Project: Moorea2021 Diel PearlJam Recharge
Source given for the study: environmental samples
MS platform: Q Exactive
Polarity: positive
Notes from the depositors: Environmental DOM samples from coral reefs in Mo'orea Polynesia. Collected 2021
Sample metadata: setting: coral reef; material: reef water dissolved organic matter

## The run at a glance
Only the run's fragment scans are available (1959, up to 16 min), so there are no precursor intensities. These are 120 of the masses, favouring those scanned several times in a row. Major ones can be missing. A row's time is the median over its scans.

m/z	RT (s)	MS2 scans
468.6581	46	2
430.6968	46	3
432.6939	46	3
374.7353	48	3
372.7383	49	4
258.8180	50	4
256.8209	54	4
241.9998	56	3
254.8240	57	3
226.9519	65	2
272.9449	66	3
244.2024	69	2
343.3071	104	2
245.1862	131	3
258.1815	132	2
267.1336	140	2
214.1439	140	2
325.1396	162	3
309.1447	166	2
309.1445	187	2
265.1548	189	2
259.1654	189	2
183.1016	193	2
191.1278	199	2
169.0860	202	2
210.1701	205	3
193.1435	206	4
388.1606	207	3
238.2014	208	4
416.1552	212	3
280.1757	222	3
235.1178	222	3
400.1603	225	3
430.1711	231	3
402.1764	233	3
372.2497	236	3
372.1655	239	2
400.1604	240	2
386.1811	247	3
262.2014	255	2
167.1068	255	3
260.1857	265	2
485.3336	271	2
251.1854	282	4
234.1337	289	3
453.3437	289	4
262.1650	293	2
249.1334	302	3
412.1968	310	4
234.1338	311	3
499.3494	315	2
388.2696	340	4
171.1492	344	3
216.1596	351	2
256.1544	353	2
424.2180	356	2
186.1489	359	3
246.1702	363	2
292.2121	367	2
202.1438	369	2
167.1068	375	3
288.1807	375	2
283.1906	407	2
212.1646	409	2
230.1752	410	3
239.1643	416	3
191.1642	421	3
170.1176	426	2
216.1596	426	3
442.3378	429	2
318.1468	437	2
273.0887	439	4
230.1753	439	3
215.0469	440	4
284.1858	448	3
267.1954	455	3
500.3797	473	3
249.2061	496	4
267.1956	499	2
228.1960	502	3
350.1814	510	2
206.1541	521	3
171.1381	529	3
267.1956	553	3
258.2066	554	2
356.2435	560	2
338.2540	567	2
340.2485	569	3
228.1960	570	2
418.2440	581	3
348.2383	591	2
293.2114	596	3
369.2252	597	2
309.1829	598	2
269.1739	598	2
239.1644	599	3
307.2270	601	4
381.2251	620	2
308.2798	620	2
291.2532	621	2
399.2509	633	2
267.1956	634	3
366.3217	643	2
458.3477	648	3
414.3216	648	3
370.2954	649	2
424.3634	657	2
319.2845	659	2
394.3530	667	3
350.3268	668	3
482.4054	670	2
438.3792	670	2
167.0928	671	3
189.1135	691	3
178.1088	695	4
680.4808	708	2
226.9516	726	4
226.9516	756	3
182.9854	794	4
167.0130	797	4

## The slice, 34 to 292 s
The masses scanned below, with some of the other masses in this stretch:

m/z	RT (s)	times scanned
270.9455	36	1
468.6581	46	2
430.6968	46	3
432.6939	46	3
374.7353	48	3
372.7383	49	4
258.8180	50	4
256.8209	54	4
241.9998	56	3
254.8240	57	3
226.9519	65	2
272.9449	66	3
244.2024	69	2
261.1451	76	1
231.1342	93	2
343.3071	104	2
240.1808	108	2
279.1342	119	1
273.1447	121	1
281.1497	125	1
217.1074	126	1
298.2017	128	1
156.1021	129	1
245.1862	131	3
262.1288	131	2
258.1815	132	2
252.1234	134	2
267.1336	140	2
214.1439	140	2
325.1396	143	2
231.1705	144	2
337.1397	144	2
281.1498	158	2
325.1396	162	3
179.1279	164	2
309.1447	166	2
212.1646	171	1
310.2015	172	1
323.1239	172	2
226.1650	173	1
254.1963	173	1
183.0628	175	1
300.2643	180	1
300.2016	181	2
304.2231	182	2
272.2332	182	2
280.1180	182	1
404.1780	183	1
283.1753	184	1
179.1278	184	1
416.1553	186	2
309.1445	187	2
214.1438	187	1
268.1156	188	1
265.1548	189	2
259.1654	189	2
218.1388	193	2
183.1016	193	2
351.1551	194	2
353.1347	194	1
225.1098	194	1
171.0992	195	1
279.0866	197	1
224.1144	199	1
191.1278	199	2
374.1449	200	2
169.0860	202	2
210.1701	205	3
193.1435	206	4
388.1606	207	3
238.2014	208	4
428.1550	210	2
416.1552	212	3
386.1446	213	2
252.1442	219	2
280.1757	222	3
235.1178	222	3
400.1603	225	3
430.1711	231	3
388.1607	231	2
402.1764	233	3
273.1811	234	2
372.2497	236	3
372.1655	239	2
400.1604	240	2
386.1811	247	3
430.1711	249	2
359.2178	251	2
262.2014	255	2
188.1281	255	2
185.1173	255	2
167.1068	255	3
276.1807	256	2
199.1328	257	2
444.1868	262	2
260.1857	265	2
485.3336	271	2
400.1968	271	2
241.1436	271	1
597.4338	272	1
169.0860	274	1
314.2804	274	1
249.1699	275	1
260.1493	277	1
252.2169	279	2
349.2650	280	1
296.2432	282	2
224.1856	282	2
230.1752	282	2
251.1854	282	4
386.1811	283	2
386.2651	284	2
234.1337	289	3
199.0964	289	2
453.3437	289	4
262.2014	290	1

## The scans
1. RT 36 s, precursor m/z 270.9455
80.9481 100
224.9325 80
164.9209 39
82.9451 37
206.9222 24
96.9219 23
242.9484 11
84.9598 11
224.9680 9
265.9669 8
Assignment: Reads as inorganic or metal-containing ion. Confidence 0.80.

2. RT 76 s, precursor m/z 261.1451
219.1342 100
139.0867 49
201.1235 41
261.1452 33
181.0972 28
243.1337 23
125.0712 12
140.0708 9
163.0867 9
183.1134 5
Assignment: Ion C11H21N2O5+, likely [M+H]+ of C11H20N2O5; structure open. Confidence 0.80.
Peak formulas, by exact mass: 125.0712 C6H9N2O+; 139.0867 C7H11N2O+; 140.0708 C7H10NO2+; 163.0867 C9H11N2O+; 181.0972 C9H13N2O2+; 183.1134 C9H15N2O2+ (C2H6O3 lost); 201.1235 C9H17N2O3+ (C2H4O2 lost); 219.1342 C9H19N2O4+ (C2H2O lost); 243.1337 C11H19N2O4+ (H2O lost); 261.1452 precursor
Ranked candidates for C11H20N2O5 [M+H]+: 12% pochonicine, CC(=O)NCC1C(O)C(O)C2C(O)CC(CO)N12; 88% something else

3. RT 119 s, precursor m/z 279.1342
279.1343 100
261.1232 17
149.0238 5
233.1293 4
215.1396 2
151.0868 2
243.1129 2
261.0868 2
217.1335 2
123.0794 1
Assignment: Best ion formula, uncertain: C14H19N2O4+. Confidence 0.87.
Peak formulas, by exact mass: 149.0238 C8H5O3+; 151.0868 C8H11N2O+; 217.1335 C13H17N2O+ (CH2O3 lost); 233.1293 C13H17N2O2+ (CH2O2 lost); 243.1129 C14H15N2O2+ (2 H2O lost); 261.1232 C14H17N2O3+ (H2O lost); 279.1343 precursor
Ranked candidates for C14H18N2O4 [M+H]+: 32% O=C(O)C1CCC2=NC3CC(C(=O)O)CCC3=NC2C1; 68% something else

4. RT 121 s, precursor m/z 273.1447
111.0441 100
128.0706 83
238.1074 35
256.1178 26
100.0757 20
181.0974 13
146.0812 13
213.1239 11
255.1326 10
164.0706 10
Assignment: Ion C12H21N2O5+, likely [M+H]+ of C12H20N2O5; structure open. Confidence 0.89.
Peak formulas, by exact mass: 100.0757 C5H10NO+; 111.0441 C6H7O2+; 128.0706 C6H10NO2+; 146.0812 C6H12NO3+; 164.0706 C9H10NO2+; 181.0974 C9H13N2O2+ (C3H8O3 lost); 213.1239 C10H17N2O3+ (C2H4O2 lost); 238.1074 C12H16NO4+ (H2O + NH3 lost); 256.1178 C12H18NO5+ (NH3 lost)

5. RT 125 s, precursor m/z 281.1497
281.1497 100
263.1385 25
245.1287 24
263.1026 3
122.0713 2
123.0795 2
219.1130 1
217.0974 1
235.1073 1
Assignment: Composition C14H21N2O4+; not identified further. Confidence 0.99.
Peak formulas, by exact mass: 217.0974 C12H13N2O2+; 219.1130 C12H15N2O2+ (C2H6O2 lost); 235.1073 C12H15N2O3+ (C2H6O lost); 245.1287 C14H17N2O2+ (2 H2O lost); 263.1385 C14H19N2O3+ (H2O lost); 281.1497 precursor
Ranked candidates for C14H20N2O4 [M+H]+: 16% NCCCC(NC(Cc1ccccc1)C(=O)O)C(=O)O; 9% 2,5-bis(propylamino)terephthalic acid, CCCNc1cc(C(=O)O)c(NCCC)cc1C(=O)O; 75% something else

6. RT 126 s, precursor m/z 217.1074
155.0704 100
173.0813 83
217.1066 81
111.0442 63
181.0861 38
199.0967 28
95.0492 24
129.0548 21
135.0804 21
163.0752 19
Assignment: Best ion formula, uncertain: C10H17O5+. Confidence 0.80.
Peak formulas, by exact mass: 95.0492 C6H7O+; 111.0442 C6H7O2+; 129.0548 C6H9O3+ (C4H8O2 lost); 135.0804 C9H11O+; 155.0704 C8H11O3+ (C2H6O2 lost); 163.0752 C10H11O2+ (3 H2O lost); 173.0813 C8H13O4+ (C2H4O lost); 181.0861 C10H13O3+ (2 H2O lost); 199.0967 C10H15O4+ (H2O lost); 217.1066 precursor

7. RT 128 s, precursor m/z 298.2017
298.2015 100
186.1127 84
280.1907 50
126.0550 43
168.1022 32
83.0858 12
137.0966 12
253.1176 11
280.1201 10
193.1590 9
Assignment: Composition C16H28NO4+; not identified further. Confidence 1.00.
Peak formulas, by exact mass: 83.0858 C6H11+; 126.0550 C6H8NO2+; 137.0966 C9H13O+; 168.1022 C9H14NO2+; 186.1127 C9H16NO3+; 193.1590 C13H21O+; 280.1907 C16H26NO3+ (H2O lost); 298.2015 precursor

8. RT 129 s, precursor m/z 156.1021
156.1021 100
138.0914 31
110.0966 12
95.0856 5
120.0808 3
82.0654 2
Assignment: Ion C8H14NO2+, likely [M+H]+ of C8H13NO2; structure open. Confidence 0.84.
Peak formulas, by exact mass: 82.0654 C5H8N+ (C3H6O2 lost); 95.0856 C7H11+ (CH3NO2 lost); 110.0966 C7H12N+ (CH2O2 lost); 120.0808 C8H10N+ (2 H2O lost); 138.0914 C8H12NO+ (H2O lost); 156.1021 precursor

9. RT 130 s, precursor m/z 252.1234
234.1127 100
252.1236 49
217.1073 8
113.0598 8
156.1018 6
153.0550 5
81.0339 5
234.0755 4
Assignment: Ion C13H18NO4+, likely [M+H]+ of C13H17NO4; structure open. Confidence 0.92.
Peak formulas, by exact mass: 81.0339 C5H5O+; 113.0598 C6H9O2+; 153.0550 C8H9O3+ (C5H9NO lost); 156.1018 C8H14NO2+ (C5H4O2 lost); 234.1127 C13H16NO3+ (H2O lost); 252.1236 precursor

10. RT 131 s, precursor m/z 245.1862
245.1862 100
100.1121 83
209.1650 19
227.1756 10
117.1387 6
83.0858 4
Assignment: Ion C12H25N2O3+, likely [M+H]+ of C12H24N2O3; structure open. Confidence 0.99.
Peak formulas, by exact mass: 83.0858 C6H11+; 100.1121 C6H14N+; 117.1387 C6H17N2+; 209.1650 C12H21N2O+ (2 H2O lost); 227.1756 C12H23N2O2+ (H2O lost); 245.1862 precursor
Ranked candidates for C12H24N2O3 [M+H]+: 22% 6-(6-aminohexylamino)-6-oxohexanoic acid, NCCCCCCNC(=O)CCCCC(=O)O (in silico); 78% something else

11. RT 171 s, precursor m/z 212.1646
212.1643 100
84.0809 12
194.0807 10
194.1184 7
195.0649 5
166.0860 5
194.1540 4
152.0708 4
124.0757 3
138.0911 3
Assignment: Ion C12H22NO2+, likely [M+H]+ of C12H21NO2; structure open. Confidence 0.70.
Peak formulas, by exact mass: 84.0809 C5H10N+; 124.0757 C7H10NO+ (C5H12O lost); 138.0911 C8H12NO+ (C4H10O lost); 194.1540 C12H20NO+ (H2O lost); 212.1643 precursor

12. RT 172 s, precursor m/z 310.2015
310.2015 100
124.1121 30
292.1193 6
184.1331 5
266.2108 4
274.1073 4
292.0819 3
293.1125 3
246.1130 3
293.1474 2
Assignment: Best ion formula, uncertain: C17H28NO4+. A better scan would help confirm this. Confidence 0.74.
Peak formulas, by exact mass: 124.1121 C8H14N+; 184.1331 C10H18NO2+; 266.2108 C16H28NO2+ (CO2 lost); 310.2015 precursor

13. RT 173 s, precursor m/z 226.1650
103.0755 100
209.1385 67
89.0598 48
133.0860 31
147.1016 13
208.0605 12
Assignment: Likely COCCOCCOCCOCCO (C9H20O5, [M+NH4]+). Confidence 0.81. Likely class: Organooxygen compounds.
Peak formulas, by exact mass: 89.0598 C4H9O2+; 103.0755 C5H11O2+; 133.0860 C6H13O3+; 147.1016 C7H15O3+; 209.1385 C9H21O5+ (NH3 lost)
Ranked candidates for C9H20O5 [M+NH4]+: 81% COCCOCCOCCOCCO; 19% something else

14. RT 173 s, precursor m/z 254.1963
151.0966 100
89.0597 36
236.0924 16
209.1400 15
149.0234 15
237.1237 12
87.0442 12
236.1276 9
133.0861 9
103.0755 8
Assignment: Ion C11H28NO5+, likely [M+NH4]+ of C11H24O5; structure open. Confidence 0.89.
Peak formulas, by exact mass: 87.0442 C4H7O2+; 89.0597 C4H9O2+; 103.0755 C5H11O2+; 133.0861 C6H13O3+; 151.0966 C6H15O4+

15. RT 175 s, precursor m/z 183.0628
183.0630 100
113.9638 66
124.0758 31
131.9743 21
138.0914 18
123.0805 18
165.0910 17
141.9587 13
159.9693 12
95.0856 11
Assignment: Best ion formula, uncertain: C7H12NaO4+. A better scan would help confirm this. Much of the strong signal is not assigned to this ion.

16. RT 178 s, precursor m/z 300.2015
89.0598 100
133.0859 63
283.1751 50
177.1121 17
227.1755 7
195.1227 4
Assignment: [M+NH4]+ of C12H26O7: Hexaethylene glycol, OCCOCCOCCOCCOCCOCCO. Confidence 0.95. Likely class: Organooxygen compounds.
Peak formulas, by exact mass: 89.0598 C4H9O2+; 133.0859 C6H13O3+; 195.1227 C8H19O5+; 283.1751 C12H27O7+ (NH3 lost)
Ranked candidates for C12H26O7 [M+NH4]+: 95% Hexaethylene glycol, OCCOCCOCCOCCOCCOCCO; 5% something else

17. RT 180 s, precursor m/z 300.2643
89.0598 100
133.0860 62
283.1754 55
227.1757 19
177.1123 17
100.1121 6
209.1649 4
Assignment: Fragments with one fitting formula: 100.1121 C6H14N+, 89.0598 C4H9O2+. Possible markers: 89.0598 (polyethylene glycol unit). Formula: undetermined. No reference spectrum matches.

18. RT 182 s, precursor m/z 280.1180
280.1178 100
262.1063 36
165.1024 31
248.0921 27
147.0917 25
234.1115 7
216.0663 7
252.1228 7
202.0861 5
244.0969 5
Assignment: Composition C14H18NO5+; not identified further. A better scan would help confirm this.

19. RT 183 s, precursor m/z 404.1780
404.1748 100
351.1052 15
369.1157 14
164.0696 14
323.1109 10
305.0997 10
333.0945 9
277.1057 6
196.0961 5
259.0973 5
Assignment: Reads as metal adduct ion. Confidence 0.65.

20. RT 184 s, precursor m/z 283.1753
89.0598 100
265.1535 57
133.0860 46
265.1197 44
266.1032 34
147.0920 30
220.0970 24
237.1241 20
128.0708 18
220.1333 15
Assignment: Elutes with scan 16, and the two masses fit one molecule, C12H26O7, as [M+NH4]+ there and [M+H]+ here. From this scan alone: Fragments with one fitting formula: 147.0920 C9H11N2+, 133.0860 C6H13O3+, 128.0708 C6H10NO2+, 89.0598 C4H9O2+. Possible markers: 133.0860 (polyethylene glycol unit), 89.0598 (polyethylene glycol unit). Formula: undetermined. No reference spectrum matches.

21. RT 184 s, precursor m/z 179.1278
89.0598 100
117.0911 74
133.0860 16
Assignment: [M+H]+ of C8H18O4; best candidate, uncertain: 2-[2-(2-Ethoxyethoxy)ethoxy]ethanol, CCOCCOCCOCCO. Confidence 0.60. Likely class: Organooxygen compounds.
Peak formulas, by exact mass: 89.0598 C4H9O2+ (C4H10O2 lost); 117.0911 C6H13O2+ (C2H6O2 lost); 133.0860 C6H13O3+ (C2H6O lost)
Ranked candidates for C8H18O4 [M+H]+: 60% 2-[2-(2-Ethoxyethoxy)ethoxy]ethanol, CCOCCOCCOCCO; 10% 2-(2-(2-ethoxyethoxy)ethoxy)ethanol, COCCOCCOCCOC; 30% something else

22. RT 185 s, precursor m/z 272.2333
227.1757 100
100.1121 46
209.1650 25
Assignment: Best ion formula, uncertain: C14H30N3O2+. A better scan would help confirm this. Confidence 0.73.
Peak formulas, by exact mass: 100.1121 C6H14N+; 209.1650 C12H21N2O+; 227.1757 C12H23N2O2+ (C2H7N lost)

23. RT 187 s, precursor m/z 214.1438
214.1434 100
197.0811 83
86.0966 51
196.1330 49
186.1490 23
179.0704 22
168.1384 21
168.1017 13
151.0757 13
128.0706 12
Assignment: Composition C11H20NO3+; not identified further. Confidence 1.00.
Peak formulas, by exact mass: 86.0966 C5H12N+; 128.0706 C6H10NO2+ (C5H10O lost); 151.0757 C9H11O2+; 168.1017 C9H14NO2+ (C2H6O lost); 168.1384 C10H18NO+ (CH2O2 lost); 186.1490 C10H20NO2+ (CO lost); 196.1330 C11H18NO2+ (H2O lost); 214.1434 precursor
Ranked candidates for C11H21NO4 [M+H-H2O]+: 16% 6-(5-hydroxypentylamino)-6-oxohexanoic acid, O=C(O)CCCCC(=O)NCCCCCO; 84% something else

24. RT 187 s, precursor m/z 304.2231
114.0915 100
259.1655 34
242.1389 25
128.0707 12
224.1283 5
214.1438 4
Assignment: Best ion formula, uncertain: C14H30N3O4+. Confidence 0.54.
Peak formulas, by exact mass: 114.0915 C6H12NO+; 128.0707 C6H10NO2+; 214.1438 C11H20NO3+ (C3H10N2O lost); 259.1655 C12H23N2O4+ (C2H7N lost)

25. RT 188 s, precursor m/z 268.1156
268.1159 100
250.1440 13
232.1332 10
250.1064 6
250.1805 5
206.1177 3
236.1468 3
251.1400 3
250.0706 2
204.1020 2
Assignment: Composition C11H19NNaO5+; not identified further. This ion alone may not settle the call.

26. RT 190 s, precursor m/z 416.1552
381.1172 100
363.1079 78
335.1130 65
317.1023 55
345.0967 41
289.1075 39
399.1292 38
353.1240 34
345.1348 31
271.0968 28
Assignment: Ion C18H26NO10+, likely [M+NH4]+ of C18H22O10; structure open. Confidence 0.95.
Peak formulas, by exact mass: 271.0968 C16H15O4+; 289.1075 C16H17O5+; 317.1023 C17H17O6+; 335.1130 C17H19O7+; 345.0967 C18H17O7+; 353.1240 C17H21O8+ (CH5NO2 lost); 363.1079 C18H19O8+ (2 H2O + NH3 lost); 399.1292 C18H23O10+ (NH3 lost)

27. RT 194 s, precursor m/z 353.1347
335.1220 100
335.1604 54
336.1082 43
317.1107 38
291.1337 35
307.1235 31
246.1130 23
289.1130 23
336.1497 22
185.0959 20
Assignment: Composition C16H21N2O7+; not identified further. A better scan would help confirm this.

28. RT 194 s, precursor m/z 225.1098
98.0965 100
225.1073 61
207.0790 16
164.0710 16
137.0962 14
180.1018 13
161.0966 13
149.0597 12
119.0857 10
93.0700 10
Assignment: Formula: undetermined. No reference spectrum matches.

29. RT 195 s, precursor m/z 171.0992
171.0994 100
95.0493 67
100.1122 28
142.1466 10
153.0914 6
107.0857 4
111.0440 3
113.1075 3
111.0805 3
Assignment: Composition C7H16NaO3+; not identified further. This ion alone may not settle the call.

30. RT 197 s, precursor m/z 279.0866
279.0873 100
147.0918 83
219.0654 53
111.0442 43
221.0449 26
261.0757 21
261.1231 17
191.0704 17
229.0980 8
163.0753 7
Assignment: Best ion formula, uncertain: C14H15O6+. Confidence 0.75.
Peak formulas, by exact mass: 111.0442 C6H7O2+; 163.0753 C10H11O2+; 191.0704 C11H11O3+ (C3H4O3 lost); 219.0654 C12H11O4+ (C2H4O2 lost); 221.0449 C11H9O5+ (C3H6O lost); 261.0757 C14H13O5+ (H2O lost); 279.0873 precursor

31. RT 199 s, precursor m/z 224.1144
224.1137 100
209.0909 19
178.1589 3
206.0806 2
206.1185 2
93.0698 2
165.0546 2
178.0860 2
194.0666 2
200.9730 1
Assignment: Ion C9H14N5O2+, likely [M+H]+ of C9H13N5O2; structure open. A better scan would help confirm this. Confidence 0.70.
Peak formulas, by exact mass: 194.0666 C7H8N5O2+ (C2H6 lost); 206.0806 C9H10N4O2+•; 209.0909 C8H11N5O2+•; 224.1137 precursor

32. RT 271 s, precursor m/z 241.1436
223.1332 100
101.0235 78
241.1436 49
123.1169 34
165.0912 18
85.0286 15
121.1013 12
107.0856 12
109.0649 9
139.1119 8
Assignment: Ion C13H21O4+, likely [M+H]+ of C13H20O4; structure open. Confidence 0.95.
Peak formulas, by exact mass: 85.0286 C4H5O2+; 101.0235 C4H5O3+; 107.0856 C8H11+; 109.0649 C7H9O+; 121.1013 C9H13+; 123.1169 C9H15+; 139.1119 C9H15O+; 165.0912 C10H13O2+ (C3H8O2 lost); 223.1332 C13H19O3+ (H2O lost); 241.1436 precursor

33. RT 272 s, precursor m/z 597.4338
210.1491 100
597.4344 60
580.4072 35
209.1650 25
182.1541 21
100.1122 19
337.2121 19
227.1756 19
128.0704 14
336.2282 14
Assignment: Ion C30H57N6O6+, likely [M+H]+ of C30H56N6O6; structure open. Confidence 0.95. Likely class: Fatty Acyls.
Peak formulas, by exact mass: 100.1122 C6H14N+; 128.0704 C6H10NO2+; 182.1541 C11H20NO+; 209.1650 C12H21N2O+; 210.1491 C12H20NO2+; 227.1756 C12H23N2O2+; 336.2282 C18H30N3O3+; 337.2121 C18H29N2O4+; 580.4072 C30H54N5O6+ (NH3 lost); 597.4344 precursor
Ranked candidates for C30H56N6O6 [M+H]+: 14% NC(=O)CCCCC(=O)NCCCCCCNC(=O)CCCCC(=O)NCCCCCCNC(=O)CCCCC(N)=O (in silico); 86% something else

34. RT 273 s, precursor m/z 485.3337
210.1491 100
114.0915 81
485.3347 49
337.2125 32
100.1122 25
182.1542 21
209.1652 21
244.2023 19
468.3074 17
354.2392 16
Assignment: Ion C24H45N4O6+, likely [M+H]+ of C24H44N4O6; structure open. Confidence 0.98. Likely class: Fatty Acyls.
Peak formulas, by exact mass: 100.1122 C6H14N+; 114.0915 C6H12NO+; 182.1542 C11H20NO+; 209.1652 C12H21N2O+; 210.1491 C12H20NO2+; 244.2023 C12H26N3O2+; 337.2125 C18H29N2O4+; 354.2392 C18H32N3O4+; 468.3074 C24H42N3O6+ (NH3 lost); 485.3347 precursor

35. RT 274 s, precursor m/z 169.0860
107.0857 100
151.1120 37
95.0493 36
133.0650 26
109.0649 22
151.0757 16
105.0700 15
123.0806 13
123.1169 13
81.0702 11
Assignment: Ion C9H13O3+, likely [M+H]+ of C9H12O3; structure open. Confidence 0.91.
Peak formulas, by exact mass: 81.0702 C6H9+ (C3H4O3 lost); 95.0493 C6H7O+ (C3H6O2 lost); 105.0700 C8H9+ (CH2O2 + H2O lost); 107.0857 C8H11+ (CH2O3 lost); 109.0649 C7H9O+ (C2H4O2 lost); 123.0806 C8H11O+ (CH2O2 lost); 133.0650 C9H9O+ (2 H2O lost); 151.0757 C9H11O2+ (H2O lost)

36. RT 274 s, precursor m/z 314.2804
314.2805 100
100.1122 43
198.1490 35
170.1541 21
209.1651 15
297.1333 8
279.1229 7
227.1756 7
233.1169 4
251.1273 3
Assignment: Ion C17H36N3O2+, likely [M+H]+ of C17H35N3O2; structure open. Confidence 0.95.
Peak formulas, by exact mass: 100.1122 C6H14N+; 170.1541 C10H20NO+; 198.1490 C11H20NO2+; 227.1756 C12H23N2O2+ (C5H13N lost); 314.2805 precursor
Ranked candidates for C17H35N3O2 [M+H]+: 20% CCCCCNC(=O)CCCCC(=O)NCCCCCCN (in silico); 80% something else

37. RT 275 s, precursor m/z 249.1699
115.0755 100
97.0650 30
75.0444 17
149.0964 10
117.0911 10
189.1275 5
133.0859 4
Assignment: Ion C12H25O5+, likely [M+H]+ of C12H24O5; structure open. Confidence 0.99.
Peak formulas, by exact mass: 75.0444 C3H7O2+; 97.0650 C6H9O+; 115.0755 C6H11O2+; 117.0911 C6H13O2+; 133.0859 C6H13O3+; 149.0964 C10H13O+

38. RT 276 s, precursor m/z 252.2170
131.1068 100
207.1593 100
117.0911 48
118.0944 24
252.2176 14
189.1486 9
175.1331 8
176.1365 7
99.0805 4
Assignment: Ion C12H30NO4+, likely [M+NH4]+ of C12H26O4; structure open. Confidence 0.93. Likely class: Organooxygen compounds.
Peak formulas, by exact mass: 99.0805 C6H11O+; 117.0911 C6H13O2+; 131.1068 C7H15O2+; 175.1331 C9H19O3+; 189.1486 C10H21O3+; 207.1593 C10H23O4+ (C2H7N lost); 252.2176 precursor

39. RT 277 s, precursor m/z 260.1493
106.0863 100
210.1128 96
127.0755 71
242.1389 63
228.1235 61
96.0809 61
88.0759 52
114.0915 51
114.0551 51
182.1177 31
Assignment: Ion C12H22NO5+, likely [M+H]+ of C12H21NO5; structure open. Confidence 0.98. Likely class: Fatty Acyls.
Peak formulas, by exact mass: 88.0759 C4H10NO+; 96.0809 C6H10N+; 106.0863 C4H12NO2+; 114.0551 C5H8NO2+; 114.0915 C6H12NO+; 127.0755 C7H11O2+; 182.1177 C10H16NO2+ (C2H6O3 lost); 210.1128 C11H16NO3+; 228.1235 C11H18NO4+ (CH4O lost); 242.1389 C12H20NO4+ (H2O lost)

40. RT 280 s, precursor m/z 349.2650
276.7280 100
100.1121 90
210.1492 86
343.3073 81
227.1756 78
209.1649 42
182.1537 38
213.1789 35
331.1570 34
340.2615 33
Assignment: Fragments with one fitting formula: 100.1121 C6H14N+. Formula: undetermined. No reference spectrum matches.

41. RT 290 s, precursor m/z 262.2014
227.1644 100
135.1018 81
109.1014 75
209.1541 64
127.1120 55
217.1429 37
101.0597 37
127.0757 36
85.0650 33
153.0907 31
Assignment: Best ion formula, uncertain: C13H28NO4+. Confidence 0.78.
Peak formulas, by exact mass: 85.0650 C5H9O+; 101.0597 C5H9O2+; 109.1014 C8H13+; 127.0757 C7H11O2+; 127.1120 C8H15O+; 135.1018 C6H15O3+; 209.1541 C13H21O2+ (2 H2O + NH3 lost); 217.1429 C11H21O4+ (C2H7N lost); 227.1644 C13H23O3+ (H2O + NH3 lost)

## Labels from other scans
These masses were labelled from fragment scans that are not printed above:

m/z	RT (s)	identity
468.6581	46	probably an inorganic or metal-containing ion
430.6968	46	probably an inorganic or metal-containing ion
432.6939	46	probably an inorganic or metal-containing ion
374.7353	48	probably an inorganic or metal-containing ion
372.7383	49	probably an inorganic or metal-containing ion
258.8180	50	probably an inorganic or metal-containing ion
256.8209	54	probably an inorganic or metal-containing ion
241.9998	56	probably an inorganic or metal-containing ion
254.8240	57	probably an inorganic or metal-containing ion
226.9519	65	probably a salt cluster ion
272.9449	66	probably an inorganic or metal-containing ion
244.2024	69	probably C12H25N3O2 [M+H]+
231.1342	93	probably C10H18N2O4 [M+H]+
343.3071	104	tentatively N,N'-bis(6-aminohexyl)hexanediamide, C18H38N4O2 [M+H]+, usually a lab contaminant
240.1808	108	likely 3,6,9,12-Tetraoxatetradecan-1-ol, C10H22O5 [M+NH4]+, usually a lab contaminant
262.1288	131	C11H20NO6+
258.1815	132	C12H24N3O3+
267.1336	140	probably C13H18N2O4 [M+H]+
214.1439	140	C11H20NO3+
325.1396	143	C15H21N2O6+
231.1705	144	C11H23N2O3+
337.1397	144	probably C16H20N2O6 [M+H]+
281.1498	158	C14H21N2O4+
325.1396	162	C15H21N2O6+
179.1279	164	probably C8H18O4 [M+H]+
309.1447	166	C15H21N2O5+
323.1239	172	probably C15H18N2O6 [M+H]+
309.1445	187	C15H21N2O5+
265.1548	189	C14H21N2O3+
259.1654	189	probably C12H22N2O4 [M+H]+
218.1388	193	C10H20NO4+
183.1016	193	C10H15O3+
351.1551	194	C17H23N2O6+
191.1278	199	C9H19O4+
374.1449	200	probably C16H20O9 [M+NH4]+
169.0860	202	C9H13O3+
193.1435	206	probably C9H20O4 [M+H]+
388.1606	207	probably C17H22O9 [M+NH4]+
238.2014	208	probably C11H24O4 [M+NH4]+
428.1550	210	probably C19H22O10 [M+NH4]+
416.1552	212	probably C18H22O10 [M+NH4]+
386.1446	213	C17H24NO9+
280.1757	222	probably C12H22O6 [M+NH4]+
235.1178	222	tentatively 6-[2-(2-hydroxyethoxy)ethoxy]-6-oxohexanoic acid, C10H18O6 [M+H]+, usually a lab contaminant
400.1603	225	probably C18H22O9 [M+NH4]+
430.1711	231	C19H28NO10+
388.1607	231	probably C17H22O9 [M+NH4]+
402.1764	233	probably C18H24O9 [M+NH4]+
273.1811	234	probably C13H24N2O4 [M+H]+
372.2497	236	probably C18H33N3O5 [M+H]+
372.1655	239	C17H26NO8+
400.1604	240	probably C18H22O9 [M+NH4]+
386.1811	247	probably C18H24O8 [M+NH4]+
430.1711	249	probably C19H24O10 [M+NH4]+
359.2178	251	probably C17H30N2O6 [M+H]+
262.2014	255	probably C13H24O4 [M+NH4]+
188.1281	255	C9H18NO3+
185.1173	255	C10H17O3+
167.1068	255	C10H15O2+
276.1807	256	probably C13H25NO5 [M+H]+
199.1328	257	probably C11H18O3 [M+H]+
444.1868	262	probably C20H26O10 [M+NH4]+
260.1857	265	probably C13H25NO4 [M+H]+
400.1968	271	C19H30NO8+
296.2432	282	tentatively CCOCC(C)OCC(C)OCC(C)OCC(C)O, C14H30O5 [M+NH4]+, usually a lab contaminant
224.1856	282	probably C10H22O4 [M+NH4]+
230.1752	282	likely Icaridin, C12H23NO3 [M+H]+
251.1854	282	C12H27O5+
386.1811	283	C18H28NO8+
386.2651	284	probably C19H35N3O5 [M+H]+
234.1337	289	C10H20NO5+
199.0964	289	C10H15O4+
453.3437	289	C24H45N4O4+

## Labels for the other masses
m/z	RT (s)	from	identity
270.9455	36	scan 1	probably an inorganic or metal-containing ion
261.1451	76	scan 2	probably C11H20N2O5 [M+H]+
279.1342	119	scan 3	tentatively C14H19N2O4+
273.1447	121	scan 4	probably C12H20N2O5 [M+H]+
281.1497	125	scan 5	C14H21N2O4+
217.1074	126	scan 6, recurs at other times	tentatively C10H17O5+ (perhaps background, or a peak's tail)
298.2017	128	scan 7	C16H28NO4+
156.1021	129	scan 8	probably C8H13NO2 [M+H]+
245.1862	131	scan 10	probably C12H24N2O3 [M+H]+
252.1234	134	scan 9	probably C13H17NO4 [M+H]+
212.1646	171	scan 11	probably C12H21NO2 [M+H]+
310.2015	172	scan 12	tentatively C17H28NO4+
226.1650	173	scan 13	likely COCCOCCOCCOCCO, C9H20O5 [M+NH4]+, usually a lab contaminant
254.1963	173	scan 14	probably C11H24O5 [M+NH4]+
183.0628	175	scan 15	tentatively C7H12NaO4+ (the spectrum may be mixed)
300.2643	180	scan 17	unassigned
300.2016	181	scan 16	Hexaethylene glycol, C12H26O7 [M+NH4]+, usually a lab contaminant
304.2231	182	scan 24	tentatively C14H30N3O4+
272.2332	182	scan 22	tentatively C14H30N3O2+
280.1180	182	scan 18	probably C14H18NO5+
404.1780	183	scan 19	probably a metal adduct ion
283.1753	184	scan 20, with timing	probably [M+H]+ of the molecule that gives 300.2016 (Hexaethylene glycol), usually a lab contaminant
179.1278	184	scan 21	tentatively 2-[2-(2-Ethoxyethoxy)ethoxy]ethanol, C8H18O4 [M+H]+, usually a lab contaminant
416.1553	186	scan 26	probably C18H22O10 [M+NH4]+
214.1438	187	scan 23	C11H20NO3+
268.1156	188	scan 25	probably C11H19NNaO5+
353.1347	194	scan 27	probably C16H21N2O7+
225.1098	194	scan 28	unassigned
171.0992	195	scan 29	probably C7H16NaO3+
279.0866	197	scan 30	tentatively C14H15O6+
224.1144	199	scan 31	probably C9H13N5O2 [M+H]+
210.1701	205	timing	probably [M+NH4]+ of the molecule that gives 193.1435 (C9H20O4)
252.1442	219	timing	probably [M+NH4]+ of the molecule that gives 235.1178 (C10H18O6), usually a lab contaminant
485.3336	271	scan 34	probably C24H44N4O6 [M+H]+
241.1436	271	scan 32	probably C13H20O4 [M+H]+
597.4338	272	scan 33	probably C30H56N6O6 [M+H]+
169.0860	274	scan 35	probably C9H12O3 [M+H]+
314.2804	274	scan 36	probably C17H35N3O2 [M+H]+
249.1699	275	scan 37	probably C12H24O5 [M+H]+
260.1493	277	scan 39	probably C12H21NO5 [M+H]+
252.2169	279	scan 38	probably C12H26O4 [M+NH4]+
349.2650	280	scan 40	unassigned
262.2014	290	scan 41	tentatively C13H28NO4+

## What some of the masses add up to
- At 181 s, 2 masses probably come from one molecule, Hexaethylene glycol (C12H26O7), usually a lab contaminant: 300.2016 [M+NH4]+ and 283.1753 [M+H]+.
- At 206 s, 2 masses probably come from one molecule, C9H20O4: 193.1435 [M+H]+ and 210.1701 [M+NH4]+.
- At 222 s, 2 masses probably come from one molecule, tentatively 6-[2-(2-hydroxyethoxy)ethoxy]-6-oxohexanoic acid (C10H18O6), usually a lab contaminant: 235.1178 [M+H]+ and 252.1442 [M+NH4]+.